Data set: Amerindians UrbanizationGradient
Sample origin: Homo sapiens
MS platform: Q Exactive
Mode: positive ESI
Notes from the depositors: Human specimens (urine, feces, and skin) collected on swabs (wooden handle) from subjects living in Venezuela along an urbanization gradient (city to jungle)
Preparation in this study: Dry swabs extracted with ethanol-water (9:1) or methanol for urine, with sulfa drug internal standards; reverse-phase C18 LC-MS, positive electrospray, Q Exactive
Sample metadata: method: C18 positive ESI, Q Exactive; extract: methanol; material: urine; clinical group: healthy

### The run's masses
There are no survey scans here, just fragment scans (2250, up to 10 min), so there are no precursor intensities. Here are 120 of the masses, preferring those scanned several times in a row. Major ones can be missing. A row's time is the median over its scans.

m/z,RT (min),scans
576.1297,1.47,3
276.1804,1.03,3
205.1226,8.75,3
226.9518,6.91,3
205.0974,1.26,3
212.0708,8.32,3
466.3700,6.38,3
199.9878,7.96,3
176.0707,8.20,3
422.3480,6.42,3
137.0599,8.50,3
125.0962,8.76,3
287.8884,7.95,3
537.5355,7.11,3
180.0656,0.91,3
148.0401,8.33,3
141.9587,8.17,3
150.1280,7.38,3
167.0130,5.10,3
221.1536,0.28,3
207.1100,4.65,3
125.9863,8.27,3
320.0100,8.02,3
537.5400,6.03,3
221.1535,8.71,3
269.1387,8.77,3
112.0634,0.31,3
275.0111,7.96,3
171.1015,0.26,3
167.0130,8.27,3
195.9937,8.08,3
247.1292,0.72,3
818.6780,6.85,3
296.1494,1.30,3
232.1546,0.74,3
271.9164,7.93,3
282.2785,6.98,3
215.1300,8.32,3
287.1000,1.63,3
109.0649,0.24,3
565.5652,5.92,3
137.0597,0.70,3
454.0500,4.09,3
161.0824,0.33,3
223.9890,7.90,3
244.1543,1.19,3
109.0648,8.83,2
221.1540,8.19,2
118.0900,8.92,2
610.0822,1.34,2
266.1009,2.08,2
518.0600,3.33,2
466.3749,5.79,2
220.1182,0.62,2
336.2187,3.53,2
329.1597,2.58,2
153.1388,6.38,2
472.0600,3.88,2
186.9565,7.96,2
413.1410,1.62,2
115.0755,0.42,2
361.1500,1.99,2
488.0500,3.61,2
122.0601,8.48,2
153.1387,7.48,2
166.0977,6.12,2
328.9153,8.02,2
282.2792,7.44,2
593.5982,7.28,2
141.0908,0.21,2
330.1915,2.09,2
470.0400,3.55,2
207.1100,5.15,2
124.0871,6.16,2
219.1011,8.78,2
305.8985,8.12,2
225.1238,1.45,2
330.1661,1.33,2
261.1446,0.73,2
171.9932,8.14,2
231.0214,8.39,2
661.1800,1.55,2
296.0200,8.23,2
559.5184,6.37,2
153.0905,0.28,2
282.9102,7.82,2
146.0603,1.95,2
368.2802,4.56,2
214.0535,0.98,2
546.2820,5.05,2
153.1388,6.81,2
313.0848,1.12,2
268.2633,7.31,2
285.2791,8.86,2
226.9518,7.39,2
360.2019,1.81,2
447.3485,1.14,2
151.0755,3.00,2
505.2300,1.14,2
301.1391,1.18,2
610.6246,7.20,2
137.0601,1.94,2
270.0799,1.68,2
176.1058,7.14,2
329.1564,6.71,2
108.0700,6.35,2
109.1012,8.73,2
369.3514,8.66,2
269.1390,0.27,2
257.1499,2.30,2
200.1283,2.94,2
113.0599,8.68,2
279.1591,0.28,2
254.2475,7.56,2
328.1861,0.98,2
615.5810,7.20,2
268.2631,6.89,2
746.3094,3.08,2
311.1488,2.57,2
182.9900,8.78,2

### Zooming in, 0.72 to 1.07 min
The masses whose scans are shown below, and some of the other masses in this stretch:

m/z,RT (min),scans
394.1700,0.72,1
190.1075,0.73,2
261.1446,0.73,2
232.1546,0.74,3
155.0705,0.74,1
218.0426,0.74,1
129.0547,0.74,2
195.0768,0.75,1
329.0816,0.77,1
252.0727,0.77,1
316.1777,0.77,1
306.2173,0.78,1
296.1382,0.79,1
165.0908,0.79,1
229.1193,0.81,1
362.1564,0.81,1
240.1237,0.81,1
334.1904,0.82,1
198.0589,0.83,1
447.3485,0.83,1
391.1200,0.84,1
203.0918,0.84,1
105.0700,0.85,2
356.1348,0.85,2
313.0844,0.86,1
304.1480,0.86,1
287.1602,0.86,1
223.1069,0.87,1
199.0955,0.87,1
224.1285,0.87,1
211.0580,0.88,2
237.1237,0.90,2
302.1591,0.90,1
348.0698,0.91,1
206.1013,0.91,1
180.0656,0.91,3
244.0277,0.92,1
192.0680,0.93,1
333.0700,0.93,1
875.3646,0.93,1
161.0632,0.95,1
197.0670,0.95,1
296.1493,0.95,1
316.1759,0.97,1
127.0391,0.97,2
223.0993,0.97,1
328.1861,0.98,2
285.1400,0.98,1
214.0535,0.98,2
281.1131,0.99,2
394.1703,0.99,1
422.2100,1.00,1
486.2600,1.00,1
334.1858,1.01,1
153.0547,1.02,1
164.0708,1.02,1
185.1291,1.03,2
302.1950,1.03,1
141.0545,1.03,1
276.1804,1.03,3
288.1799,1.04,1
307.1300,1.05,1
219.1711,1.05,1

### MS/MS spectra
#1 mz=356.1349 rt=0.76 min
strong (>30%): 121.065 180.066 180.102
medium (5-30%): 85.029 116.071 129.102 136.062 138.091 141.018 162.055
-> Ion C16H22NO8+, likely [M+H]+ of C16H21NO8; structure open. (p = 0.96). Likely class: Organooxygen compounds.
Peak assignments: 85.029 = C4H5O2+; 116.071 = C5H10NO2+; 121.065 = C8H9O+; 138.091 = C8H12NO+; 141.018 = C6H5O4+; 162.055 = C9H8NO2+; 180.066 = C9H10NO3+; 180.102 = C10H14NO2+
Ranked candidates for C16H21NO8 [M+H]+: CC(=O)NCCc1ccc(OC2OC(C(=O)O)C(O)C(O)C2O)cc1 (in silico), p=0.21; other, p=0.79

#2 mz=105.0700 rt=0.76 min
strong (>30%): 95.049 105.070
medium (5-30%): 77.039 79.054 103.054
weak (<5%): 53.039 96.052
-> The ion is C8H9+.

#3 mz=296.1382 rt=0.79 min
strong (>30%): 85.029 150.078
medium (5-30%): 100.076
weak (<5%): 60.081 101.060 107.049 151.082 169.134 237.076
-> By mass alone: 150.078 C6H8N5+, 100.076 C5H10NO+, 85.029 C4H5O2+.

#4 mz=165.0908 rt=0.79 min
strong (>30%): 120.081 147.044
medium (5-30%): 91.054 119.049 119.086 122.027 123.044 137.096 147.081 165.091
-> Neutral losses: CO to 137.096, C3H6 to 123.044, CH2O2 to 119.086, C2H6O to 119.049. By mass alone: 137.096 C9H13O+, 123.044 C7H7O2+, 120.081 C8H10N+, 119.086 C9H11+, 91.054 C7H7+.

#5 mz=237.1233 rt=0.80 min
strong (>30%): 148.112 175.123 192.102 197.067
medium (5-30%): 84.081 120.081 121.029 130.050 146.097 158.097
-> The ion is C12H17N2O3+. (p = 0.92).
Peak assignments: 84.081 = C5H10N+; 120.081 = C8H10N+; 121.029 = C7H5O2+; 130.050 = C5H8NO3+; 146.097 = C10H12N+ loss of C2H5NO3; 148.112 = C10H14N+ loss of C2H3NO3; 158.097 = C11H12N+ loss of CH5NO3; 175.123 = C11H15N2+ loss of CH2O3; 192.102 = C11H14NO2+ loss of CH3NO

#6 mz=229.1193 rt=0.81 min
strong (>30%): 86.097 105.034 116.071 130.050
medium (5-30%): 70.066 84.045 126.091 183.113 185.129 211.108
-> Ion C10H17N2O4+, likely [M+H]+ of C10H16N2O4; structure open. A better scan would help confirm this. (p = 0.74).
Peak assignments: 70.066 = C4H8N+; 84.045 = C4H6NO+; 86.097 = C5H12N+; 105.034 = C7H5O+; 116.071 = C5H10NO2+; 126.091 = C7H12NO+; 130.050 = C5H8NO3+ loss of C5H9NO; 183.113 = C9H15N2O2+ loss of CH2O2; 185.129 = C9H17N2O2+ loss of CO2; 211.108 = C10H15N2O3+ loss of H2O

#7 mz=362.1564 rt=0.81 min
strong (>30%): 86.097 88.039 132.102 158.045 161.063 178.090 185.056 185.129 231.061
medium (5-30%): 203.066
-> Ion C14H24N3O8+, likely [M+H]+ of C14H23N3O8; structure open. (p = 0.98). Likely class: Polypeptides.
Peak assignments: 86.097 = C5H12N+; 88.039 = C3H6NO2+; 132.102 = C6H14NO2+; 158.045 = C6H8NO4+; 185.056 = C7H9N2O4+; 185.129 = C9H17N2O2+; 203.066 = C7H11N2O5+; 231.061 = C8H11N2O6+
Ranked candidates for C14H23N3O8 [M+H]+: Asp-Asp-Ile, CCC(C)C(NC(=O)C(CC(=O)O)NC(=O)C(N)CC(=O)O)C(=O)O, p=0.13; Asp-Asp-Leu, CC(C)CC(NC(=O)C(CC(=O)O)NC(=O)C(N)CC(=O)O)C(=O)O, p=0.11; other, p=0.76

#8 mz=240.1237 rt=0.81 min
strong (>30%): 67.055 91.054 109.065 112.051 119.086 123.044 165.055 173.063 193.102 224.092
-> Best ion formula, uncertain: C12H18NO4+. (p = 0.89).
Peak assignments: 67.055 = C5H7+; 91.054 = C7H7+; 109.065 = C7H9O+; 119.086 = C9H11+; 123.044 = C7H7O2+; 165.055 = C9H9O3+ loss of C3H9NO; 224.092 = C11H14NO4+ loss of CH4

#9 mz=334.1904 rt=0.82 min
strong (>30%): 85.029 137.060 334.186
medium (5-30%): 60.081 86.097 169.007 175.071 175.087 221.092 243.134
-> By mass alone: 86.097 C5H12N+, 85.029 C4H5O2+, 60.081 C3H10N+.

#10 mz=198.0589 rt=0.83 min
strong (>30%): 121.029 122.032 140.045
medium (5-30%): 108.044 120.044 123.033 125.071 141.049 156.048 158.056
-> Best ion formula, uncertain: C8H9N2O4+. What was isolated is the M+1 isotope of that ion. (p = 0.58)

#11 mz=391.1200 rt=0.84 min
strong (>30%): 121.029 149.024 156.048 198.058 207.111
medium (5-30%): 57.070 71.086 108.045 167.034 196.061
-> By mass alone: 108.045 C6H6NO+, 71.086 C5H11+, 57.070 C4H9+. Formula candidates: C14H24N4O5PS+ 0.09.

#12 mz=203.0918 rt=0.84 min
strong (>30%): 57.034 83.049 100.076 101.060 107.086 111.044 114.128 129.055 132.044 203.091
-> Neutral losses: C6H10O4 to 57.034. By mass alone: 101.060 C5H9O2+, 83.049 C5H7O+, 57.034 C3H5O+.

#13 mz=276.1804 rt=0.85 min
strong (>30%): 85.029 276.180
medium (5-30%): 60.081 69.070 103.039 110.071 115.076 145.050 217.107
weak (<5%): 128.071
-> Lipid: CAR 6:0;O (C13H25NO5, [M+H]+). The places of the oxygens and of any double bond are not determined.
Peak assignments: 60.081 = C3H10N+; 69.070 = C5H9+; 85.029 = C4H5O2+; 103.039 = C4H7O3+; 115.076 = C6H11O2+; 128.071 = C6H10NO2+; 145.050 = C6H9O4+; 217.107 = C10H17O5+ loss of C3H9N; 276.180 = precursor

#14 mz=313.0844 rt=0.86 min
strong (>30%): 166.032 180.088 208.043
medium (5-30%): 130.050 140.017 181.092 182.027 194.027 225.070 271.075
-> Likely Acetaminophen mercapturate, CC(=O)Nc1ccc(O)c(SCC(NC(C)=O)C(=O)O)c1 (C13H16N2O5S, [M+H]+). (p = 0.73).
Peak assignments: 130.050 = C5H8NO3+; 140.017 = C6H6NOS+; 166.032 = C8H8NOS+; 182.027 = C8H8NO2S+; 194.027 = C9H8NO2S+; 208.043 = C10H10NO2S+; 225.070 = C10H13N2O2S+ loss of C3H4O3; 271.075 = C11H15N2O4S+ loss of C2H2O
Ranked candidates for C13H16N2O5S [M+H]+: Acetaminophen mercapturate, CC(=O)Nc1ccc(O)c(SCC(NC(C)=O)C(=O)O)c1, p=0.73; other, p=0.27

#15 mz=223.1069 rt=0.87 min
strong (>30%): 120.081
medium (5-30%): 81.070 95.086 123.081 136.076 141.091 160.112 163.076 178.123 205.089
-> Ion C11H15N2O3+, likely [M+H]+ of C11H14N2O3; structure open. (p = 0.88).
Peak assignments: 81.070 = C6H9+; 95.086 = C7H11+; 120.081 = C8H10N+; 123.081 = C8H11O+; 136.076 = C8H10NO+ loss of C3H5NO2; 141.091 = C8H13O2+ loss of C3H2N2O; 163.076 = C10H11O2+ loss of CH4N2O

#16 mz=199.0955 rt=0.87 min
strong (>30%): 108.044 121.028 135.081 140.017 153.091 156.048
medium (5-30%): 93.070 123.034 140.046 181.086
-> The ion is C10H15O4+. A better scan would help confirm this.

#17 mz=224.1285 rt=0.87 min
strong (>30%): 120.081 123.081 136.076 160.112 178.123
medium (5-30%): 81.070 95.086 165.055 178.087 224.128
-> The ion is C12H18NO3+. (p = 1.00).
Peak assignments: 81.070 = C6H9+; 95.086 = C7H11+; 120.081 = C8H10N+; 123.081 = C8H11O+; 136.076 = C8H10NO+ loss of C4H8O2; 160.112 = C11H14N+ loss of CH2O2 + H2O; 165.055 = C9H9O3+ loss of C3H9N; 178.087 = C10H12NO2+ loss of C2H6O; 178.123 = C11H16NO+ loss of CH2O2; 224.128 = precursor

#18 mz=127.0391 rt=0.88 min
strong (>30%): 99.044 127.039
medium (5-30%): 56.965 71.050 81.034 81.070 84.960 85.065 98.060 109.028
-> The ion is C6H7O3+. (p = 1.00).
Peak assignments: 71.050 = C4H7O+ loss of C2O2; 81.034 = C5H5O+ loss of CH2O2; 99.044 = C5H7O2+ loss of CO; 109.028 = C6H5O2+ loss of H2O; 127.039 = precursor

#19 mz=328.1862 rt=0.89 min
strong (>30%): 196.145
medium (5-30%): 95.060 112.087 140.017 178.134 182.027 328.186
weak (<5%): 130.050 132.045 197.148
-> Ion C15H26N3O5+, likely [M+H]+ of C15H25N3O5; structure open. (p = 0.82).
Peak assignments: 95.060 = C5H7N2+; 112.087 = C5H10N3+; 178.134 = C10H16N3+; 196.145 = C10H18N3O+; 328.186 = precursor

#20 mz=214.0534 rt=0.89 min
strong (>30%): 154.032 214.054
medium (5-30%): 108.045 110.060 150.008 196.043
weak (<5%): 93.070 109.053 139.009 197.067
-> Tentatively N-(4-hydroxy-3-methylsulfinylphenyl)acetamide, CC(=O)Nc1ccc(O)c(S(C)=O)c1 (C9H11NO3S, [M+H]+). (p = 0.64).
Peak assignments: 108.045 = C6H6NO+; 110.060 = C6H8NO+; 154.032 = C7H8NOS+ loss of C2H4O2; 196.043 = C9H10NO2S+ loss of H2O; 214.054 = precursor
Ranked candidates for C9H11NO3S [M+H]+: N-(4-hydroxy-3-methylsulfinylphenyl)acetamide, CC(=O)Nc1ccc(O)c(S(C)=O)c1, p=0.64; other, p=0.36

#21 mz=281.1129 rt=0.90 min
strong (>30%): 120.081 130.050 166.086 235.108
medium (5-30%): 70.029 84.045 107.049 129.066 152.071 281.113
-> Ion C13H17N2O5+, likely [M+H]+ of C13H16N2O5; structure open. (p = 0.98). Likely class: Carboxylic acids and derivatives.
Peak assignments: 70.029 = C3H4NO+; 84.045 = C4H6NO+; 107.049 = C7H7O+; 120.081 = C8H10N+; 129.066 = C5H9N2O2+; 130.050 = C5H8NO3+; 152.071 = C8H10NO2+; 166.086 = C9H12NO2+; 235.108 = C12H15N2O3+ loss of CH2O2; 281.113 = precursor
Ranked candidates for C13H16N2O5 [M+H]+: 3-hydroxyphenylacetoylglutamine, NC(=O)CCC(NC(=O)Cc1cccc(O)c1)C(=O)O, p=0.10; NC(=O)CCC(NC(=O)Cc1ccc(O)cc1)C(=O)O (in silico), p=0.06; other, p=0.84

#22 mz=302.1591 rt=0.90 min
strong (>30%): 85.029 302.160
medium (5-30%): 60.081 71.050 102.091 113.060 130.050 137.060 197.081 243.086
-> Fragments are those of a acylcarnitine. Mass fits CAR 7:2;O2, C14H23NO6, as [M+H]+.
Peak assignments: 60.081 = C3H10N+; 71.050 = C4H7O+; 85.029 = C4H5O2+; 102.091 = C5H12NO+; 113.060 = C6H9O2+; 130.050 = C5H8NO3+; 137.060 = C8H9O2+; 197.081 = C10H13O4+; 243.086 = C11H15O6+ loss of C3H9N; 302.160 = precursor

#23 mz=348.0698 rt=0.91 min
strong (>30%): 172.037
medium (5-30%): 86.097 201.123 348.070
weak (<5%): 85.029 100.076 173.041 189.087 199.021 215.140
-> Ion C14H15NNaO8+, likely [M+Na]+ of C14H15NO8; structure open. (p = 0.84). Likely class: Organooxygen compounds.
Peak assignments: 172.037 = C8H7NNaO2+; 199.021 = C6H8NaO6+; 348.070 = precursor
Ranked candidates for C14H15NO8 [M+Na]+: Dihyroxy-1H-indole glucuronide I, O=C(O)C1OC(Oc2cc3[nH]ccc3cc2O)C(O)C(O)C1O, p=0.08; O=C1Nc2ccccc2C1OC1OC(C(=O)O)C(O)C(O)C1O (in silico), p=0.05; other, p=0.87

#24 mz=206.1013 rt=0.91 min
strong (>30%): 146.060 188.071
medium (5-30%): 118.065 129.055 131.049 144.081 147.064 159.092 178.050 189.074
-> Best ion formula, uncertain: C8H16NO5+. A better scan would help confirm this. Some main peaks are unassigned, so the spectrum may be mixed.

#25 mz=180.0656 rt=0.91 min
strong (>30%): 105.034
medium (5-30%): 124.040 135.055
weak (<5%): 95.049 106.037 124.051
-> The ion is C9H10NO3+. (p = 1.00).
Peak assignments: 105.034 = C7H5O+ loss of C2H5NO2; 124.040 = C6H6NO2+ loss of C3H4O

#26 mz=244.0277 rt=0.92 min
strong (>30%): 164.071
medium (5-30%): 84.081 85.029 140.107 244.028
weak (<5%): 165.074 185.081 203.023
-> C9H10NO5S+ fits the precursor's mass; [M+H]+ of C9H9NO5S. Structure not assigned.
Peak assignments: 85.029 = C4H5O2+; 164.071 = C9H10NO2+ loss of SO3; 244.028 = precursor

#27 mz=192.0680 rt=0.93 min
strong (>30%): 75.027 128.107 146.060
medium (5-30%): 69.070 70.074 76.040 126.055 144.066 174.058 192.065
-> Best ion formula, uncertain: C7H14NO3S+. A better scan would help confirm this. (p = 0.65).
Peak assignments: 69.070 = C5H9+; 75.027 = C3H7S+; 76.040 = C2H6NO2+; 126.055 = C6H8NO2+; 128.107 = C7H14NO+ loss of O2S; 144.066 = C6H10NO3+ loss of CH4S
Ranked candidates for C7H13NO3S [M+H]+: N-acetyl-dl-methionine, CSCCC(NC(C)=O)C(=O)O, p=0.49; other, p=0.51

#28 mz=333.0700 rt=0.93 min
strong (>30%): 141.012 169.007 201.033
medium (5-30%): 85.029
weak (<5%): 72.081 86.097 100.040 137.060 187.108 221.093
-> By mass alone: 85.029 C4H5O2+. Formula candidates: C16H14FN2O3S+ 0.08.

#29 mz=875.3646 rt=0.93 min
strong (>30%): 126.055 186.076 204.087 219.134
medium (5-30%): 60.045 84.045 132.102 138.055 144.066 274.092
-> Best ion formula, uncertain: C34H59N4O22+. (p = 0.68).
Peak assignments: 60.045 = C2H6NO+; 84.045 = C4H6NO+; 126.055 = C6H8NO2+; 132.102 = C6H14NO2+; 138.055 = C7H8NO2+; 144.066 = C6H10NO3+; 186.076 = C8H12NO4+; 204.087 = C8H14NO5+; 219.134 = C9H19N2O4+; 274.092 = C11H16NO7+

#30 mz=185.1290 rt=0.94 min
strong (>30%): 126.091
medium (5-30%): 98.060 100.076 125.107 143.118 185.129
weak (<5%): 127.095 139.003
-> Ion C9H17N2O2+, likely [M+H]+ of C9H16N2O2; structure open. (p = 0.88).
Peak assignments: 98.060 = C5H8NO+ loss of C4H9NO; 100.076 = C5H10NO+ loss of C4H7NO; 125.107 = C7H13N2+ loss of C2H4O2; 126.091 = C7H12NO+ loss of C2H5NO; 143.118 = C7H15N2O+ loss of C2H2O; 185.129 = precursor
Ranked candidates for C9H16N2O2 [M+H]+: N-[3-(2-oxopyrrolidin-1-yl)propyl]acetamide, CC(=O)NCCCN1CCCC1=O, p=0.26; other, p=0.74

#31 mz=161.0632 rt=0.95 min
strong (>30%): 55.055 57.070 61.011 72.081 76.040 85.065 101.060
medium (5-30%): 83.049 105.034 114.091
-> The ion is C7H13O2S+. Another ion of the same compound would help confirm this. (p = 0.94).
Peak assignments: 55.055 = C4H7+; 57.070 = C4H9+; 61.011 = C2H5S+; 83.049 = C5H7O+ loss of C2H6OS; 85.065 = C5H9O+ loss of C2H4OS; 101.060 = C5H9O2+ loss of C2H4S

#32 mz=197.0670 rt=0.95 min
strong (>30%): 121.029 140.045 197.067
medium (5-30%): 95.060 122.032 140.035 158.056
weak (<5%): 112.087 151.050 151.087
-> Ion C7H9N4O3+, likely [M+H]+ of C7H8N4O3; structure open. (p = 0.98).
Peak assignments: 95.060 = C5H7N2+; 140.035 = C6H6NO3+ loss of CH3N3; 140.045 = C5H6N3O2+ loss of C2H3NO; 158.056 = C5H8N3O3+ loss of C2HN; 197.067 = precursor
Ranked candidates for C7H8N4O3 [M+H]+: 1,7-dimethyluric acid, Cn1c(=O)[nH]c2[nH]c(=O)n(C)c2c1=O, p=0.37; 1,3-dimethyluric acid, Cn1c(=O)c2[nH]c(=O)[nH]c2n(C)c1=O, p=0.05; 1,9-dimethyluric acid, Cn1c(=O)[nH]c2c([nH]c(=O)n2C)c1=O, p=0.04; other, p=0.54

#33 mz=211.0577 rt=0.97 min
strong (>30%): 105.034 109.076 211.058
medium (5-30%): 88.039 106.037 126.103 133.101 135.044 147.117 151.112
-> Best ion formula, uncertain: C8H12NaO5+. (p = 0.74).
Peak assignments: 105.034 = C7H5O+; 135.044 = C8H7O2+; 211.058 = precursor

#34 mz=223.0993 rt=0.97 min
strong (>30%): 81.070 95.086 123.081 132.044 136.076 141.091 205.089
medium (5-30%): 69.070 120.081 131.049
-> Neutral losses: H2O to 205.089. By mass alone: 120.081 C8H10N+, 95.086 C7H11+, 81.070 C6H9+, 69.070 C5H9+. Formula candidates: C9H19O4S+ 0.21.

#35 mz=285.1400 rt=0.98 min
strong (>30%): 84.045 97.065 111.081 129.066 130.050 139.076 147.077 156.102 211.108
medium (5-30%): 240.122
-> By mass alone: 156.102 C8H14NO2+, 147.077 C5H11N2O3+, 129.066 C5H9N2O2+, 84.045 C4H6NO+.

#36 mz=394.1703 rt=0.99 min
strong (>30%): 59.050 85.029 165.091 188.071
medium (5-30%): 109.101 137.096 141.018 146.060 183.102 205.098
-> The ion is C16H28NO10+. (p = 0.97).
Peak assignments: 59.050 = C3H7O+; 85.029 = C4H5O2+; 109.101 = C8H13+; 137.096 = C9H13O+; 141.018 = C6H5O4+; 165.091 = C10H13O2+; 183.102 = C10H15O3+; 188.071 = C11H10NO2+

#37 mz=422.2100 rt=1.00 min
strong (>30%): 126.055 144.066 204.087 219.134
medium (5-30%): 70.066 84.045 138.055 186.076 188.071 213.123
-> By mass alone: 144.066 C6H10NO3+, 138.055 C7H8NO2+, 84.045 C4H6NO+, 70.066 C4H8N+.

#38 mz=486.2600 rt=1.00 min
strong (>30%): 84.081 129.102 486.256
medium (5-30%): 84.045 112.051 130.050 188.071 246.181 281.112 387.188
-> Formula candidates: C26H36N3O6+ 0.53. The first would be C26H35N3O6 as [M+H]+. If C26H36N3O6+: fragment formulas: 281.112 C13H17N2O5+, 246.181 C11H24N3O3+, 188.071 C11H10NO2+, 130.050 C5H8NO3+, 129.102 C6H13N2O+, 112.051 C4H6N3O+, 84.081 C5H10N+, 84.045 C4H6NO+.

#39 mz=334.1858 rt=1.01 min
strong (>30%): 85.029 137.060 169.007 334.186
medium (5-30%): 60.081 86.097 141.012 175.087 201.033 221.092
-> Probably CAR 8:1;O3, C15H27NO7, as [M+H]+. (p = 0.86).
Peak assignments: 60.081 = C3H10N+; 85.029 = C4H5O2+; 86.097 = C5H12N+; 137.060 = C8H9O2+; 334.186 = precursor

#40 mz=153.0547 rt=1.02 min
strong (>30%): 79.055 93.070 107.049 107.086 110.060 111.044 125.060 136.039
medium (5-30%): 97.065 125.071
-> The ion is C8H9O3+. (p = 1.00).
Peak assignments: 79.055 = C6H7+ loss of C2H2O3; 97.065 = C6H9O+ loss of C2O2; 107.049 = C7H7O+ loss of CH2O2; 111.044 = C6H7O2+ loss of C2H2O; 125.060 = C7H9O2+ loss of CO

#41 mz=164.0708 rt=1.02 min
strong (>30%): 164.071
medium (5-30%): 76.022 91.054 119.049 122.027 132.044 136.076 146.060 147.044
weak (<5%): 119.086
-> The ion is C9H10NO2+. (p = 0.98).
Peak assignments: 91.054 = C7H7+ loss of C2H3NO2; 119.049 = C8H7O+ loss of CH3NO; 132.044 = C8H6NO+ loss of CH4O; 136.076 = C8H10NO+ loss of CO; 146.060 = C9H8NO+ loss of H2O; 147.044 = C9H7O2+ loss of NH3; 164.071 = precursor

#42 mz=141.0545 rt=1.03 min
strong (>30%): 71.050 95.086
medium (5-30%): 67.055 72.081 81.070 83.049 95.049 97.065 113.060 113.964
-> Ion C7H9O3+, likely [M+H]+ of C7H8O3; structure open. (p = 0.75).
Peak assignments: 67.055 = C5H7+ loss of C2H2O3; 71.050 = C4H7O+ loss of C3H2O2; 83.049 = C5H7O+ loss of C2H2O2; 95.049 = C6H7O+ loss of CH2O2; 97.065 = C6H9O+ loss of CO2; 113.060 = C6H9O2+ loss of CO

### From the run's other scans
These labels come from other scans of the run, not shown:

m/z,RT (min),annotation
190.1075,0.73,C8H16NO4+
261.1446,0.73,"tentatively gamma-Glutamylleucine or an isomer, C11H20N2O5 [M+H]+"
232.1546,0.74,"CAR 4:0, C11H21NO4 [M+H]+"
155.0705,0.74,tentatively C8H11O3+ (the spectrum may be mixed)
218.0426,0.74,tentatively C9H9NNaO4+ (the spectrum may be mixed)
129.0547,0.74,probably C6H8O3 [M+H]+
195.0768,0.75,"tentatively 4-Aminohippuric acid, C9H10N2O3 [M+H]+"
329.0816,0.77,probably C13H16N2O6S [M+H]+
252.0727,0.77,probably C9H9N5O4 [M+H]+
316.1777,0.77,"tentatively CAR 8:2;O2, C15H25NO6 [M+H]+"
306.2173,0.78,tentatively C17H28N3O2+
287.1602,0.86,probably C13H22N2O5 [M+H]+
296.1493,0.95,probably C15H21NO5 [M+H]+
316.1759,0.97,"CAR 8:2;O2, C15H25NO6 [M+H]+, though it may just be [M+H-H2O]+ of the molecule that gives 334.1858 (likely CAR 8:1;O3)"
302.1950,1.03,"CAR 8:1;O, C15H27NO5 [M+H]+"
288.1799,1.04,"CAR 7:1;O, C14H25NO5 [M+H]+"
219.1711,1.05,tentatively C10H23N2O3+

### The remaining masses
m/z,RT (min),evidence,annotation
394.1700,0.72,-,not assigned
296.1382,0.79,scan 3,not assigned
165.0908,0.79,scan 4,not assigned
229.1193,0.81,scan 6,probably C10H16N2O4 [M+H]+
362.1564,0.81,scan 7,probably C14H23N3O8 [M+H]+
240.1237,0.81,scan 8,tentatively C12H18NO4+
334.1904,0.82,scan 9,not assigned
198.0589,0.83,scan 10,perhaps an isotope peak of C8H9N2O4+
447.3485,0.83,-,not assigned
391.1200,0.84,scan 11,not assigned
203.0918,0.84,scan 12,not assigned
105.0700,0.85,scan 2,probably C8H9+
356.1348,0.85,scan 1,probably C16H21NO8 [M+H]+
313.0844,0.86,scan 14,"likely Acetaminophen mercapturate, C13H16N2O5S [M+H]+"
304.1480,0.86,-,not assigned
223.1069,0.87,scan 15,probably C11H14N2O3 [M+H]+
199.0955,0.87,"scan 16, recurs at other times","probably C10H15O4+ (perhaps background, or a peak's tail)"
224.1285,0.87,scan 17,C12H18NO3+
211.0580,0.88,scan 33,tentatively C8H12NaO5+
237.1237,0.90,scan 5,C12H17N2O3+
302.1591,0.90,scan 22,"CAR 7:2;O2, C14H23NO6 [M+H]+"
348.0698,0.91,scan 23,probably C14H15NO8 [M+Na]+
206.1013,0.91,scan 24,tentatively C8H16NO5+ (the spectrum may be mixed)
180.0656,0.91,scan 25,C9H10NO3+
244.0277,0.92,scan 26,probably C9H9NO5S [M+H]+
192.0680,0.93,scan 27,tentatively C7H14NO3S+
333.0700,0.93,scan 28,not assigned
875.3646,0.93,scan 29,tentatively C34H59N4O22+
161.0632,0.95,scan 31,probably C7H13O2S+
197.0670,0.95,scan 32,probably C7H8N4O3 [M+H]+
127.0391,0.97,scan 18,C6H7O3+
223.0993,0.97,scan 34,not assigned
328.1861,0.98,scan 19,probably C15H25N3O5 [M+H]+
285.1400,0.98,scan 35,not assigned
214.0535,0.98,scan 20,"tentatively N-(4-hydroxy-3-methylsulfinylphenyl)acetamide, C9H11NO3S [M+H]+"
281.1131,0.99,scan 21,probably C13H16N2O5 [M+H]+
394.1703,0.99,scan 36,C16H28NO10+
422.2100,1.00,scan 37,not assigned
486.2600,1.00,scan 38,not assigned
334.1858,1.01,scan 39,"likely CAR 8:1;O3, C15H27NO7 [M+H]+"
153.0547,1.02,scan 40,C8H9O3+
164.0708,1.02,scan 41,C9H10NO2+
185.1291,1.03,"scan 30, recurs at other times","probably C9H16N2O2 [M+H]+ (perhaps background, or a peak's tail)"
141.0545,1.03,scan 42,probably C7H8O3 [M+H]+
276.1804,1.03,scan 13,"CAR 6:0;O, C13H25NO5 [M+H]+"
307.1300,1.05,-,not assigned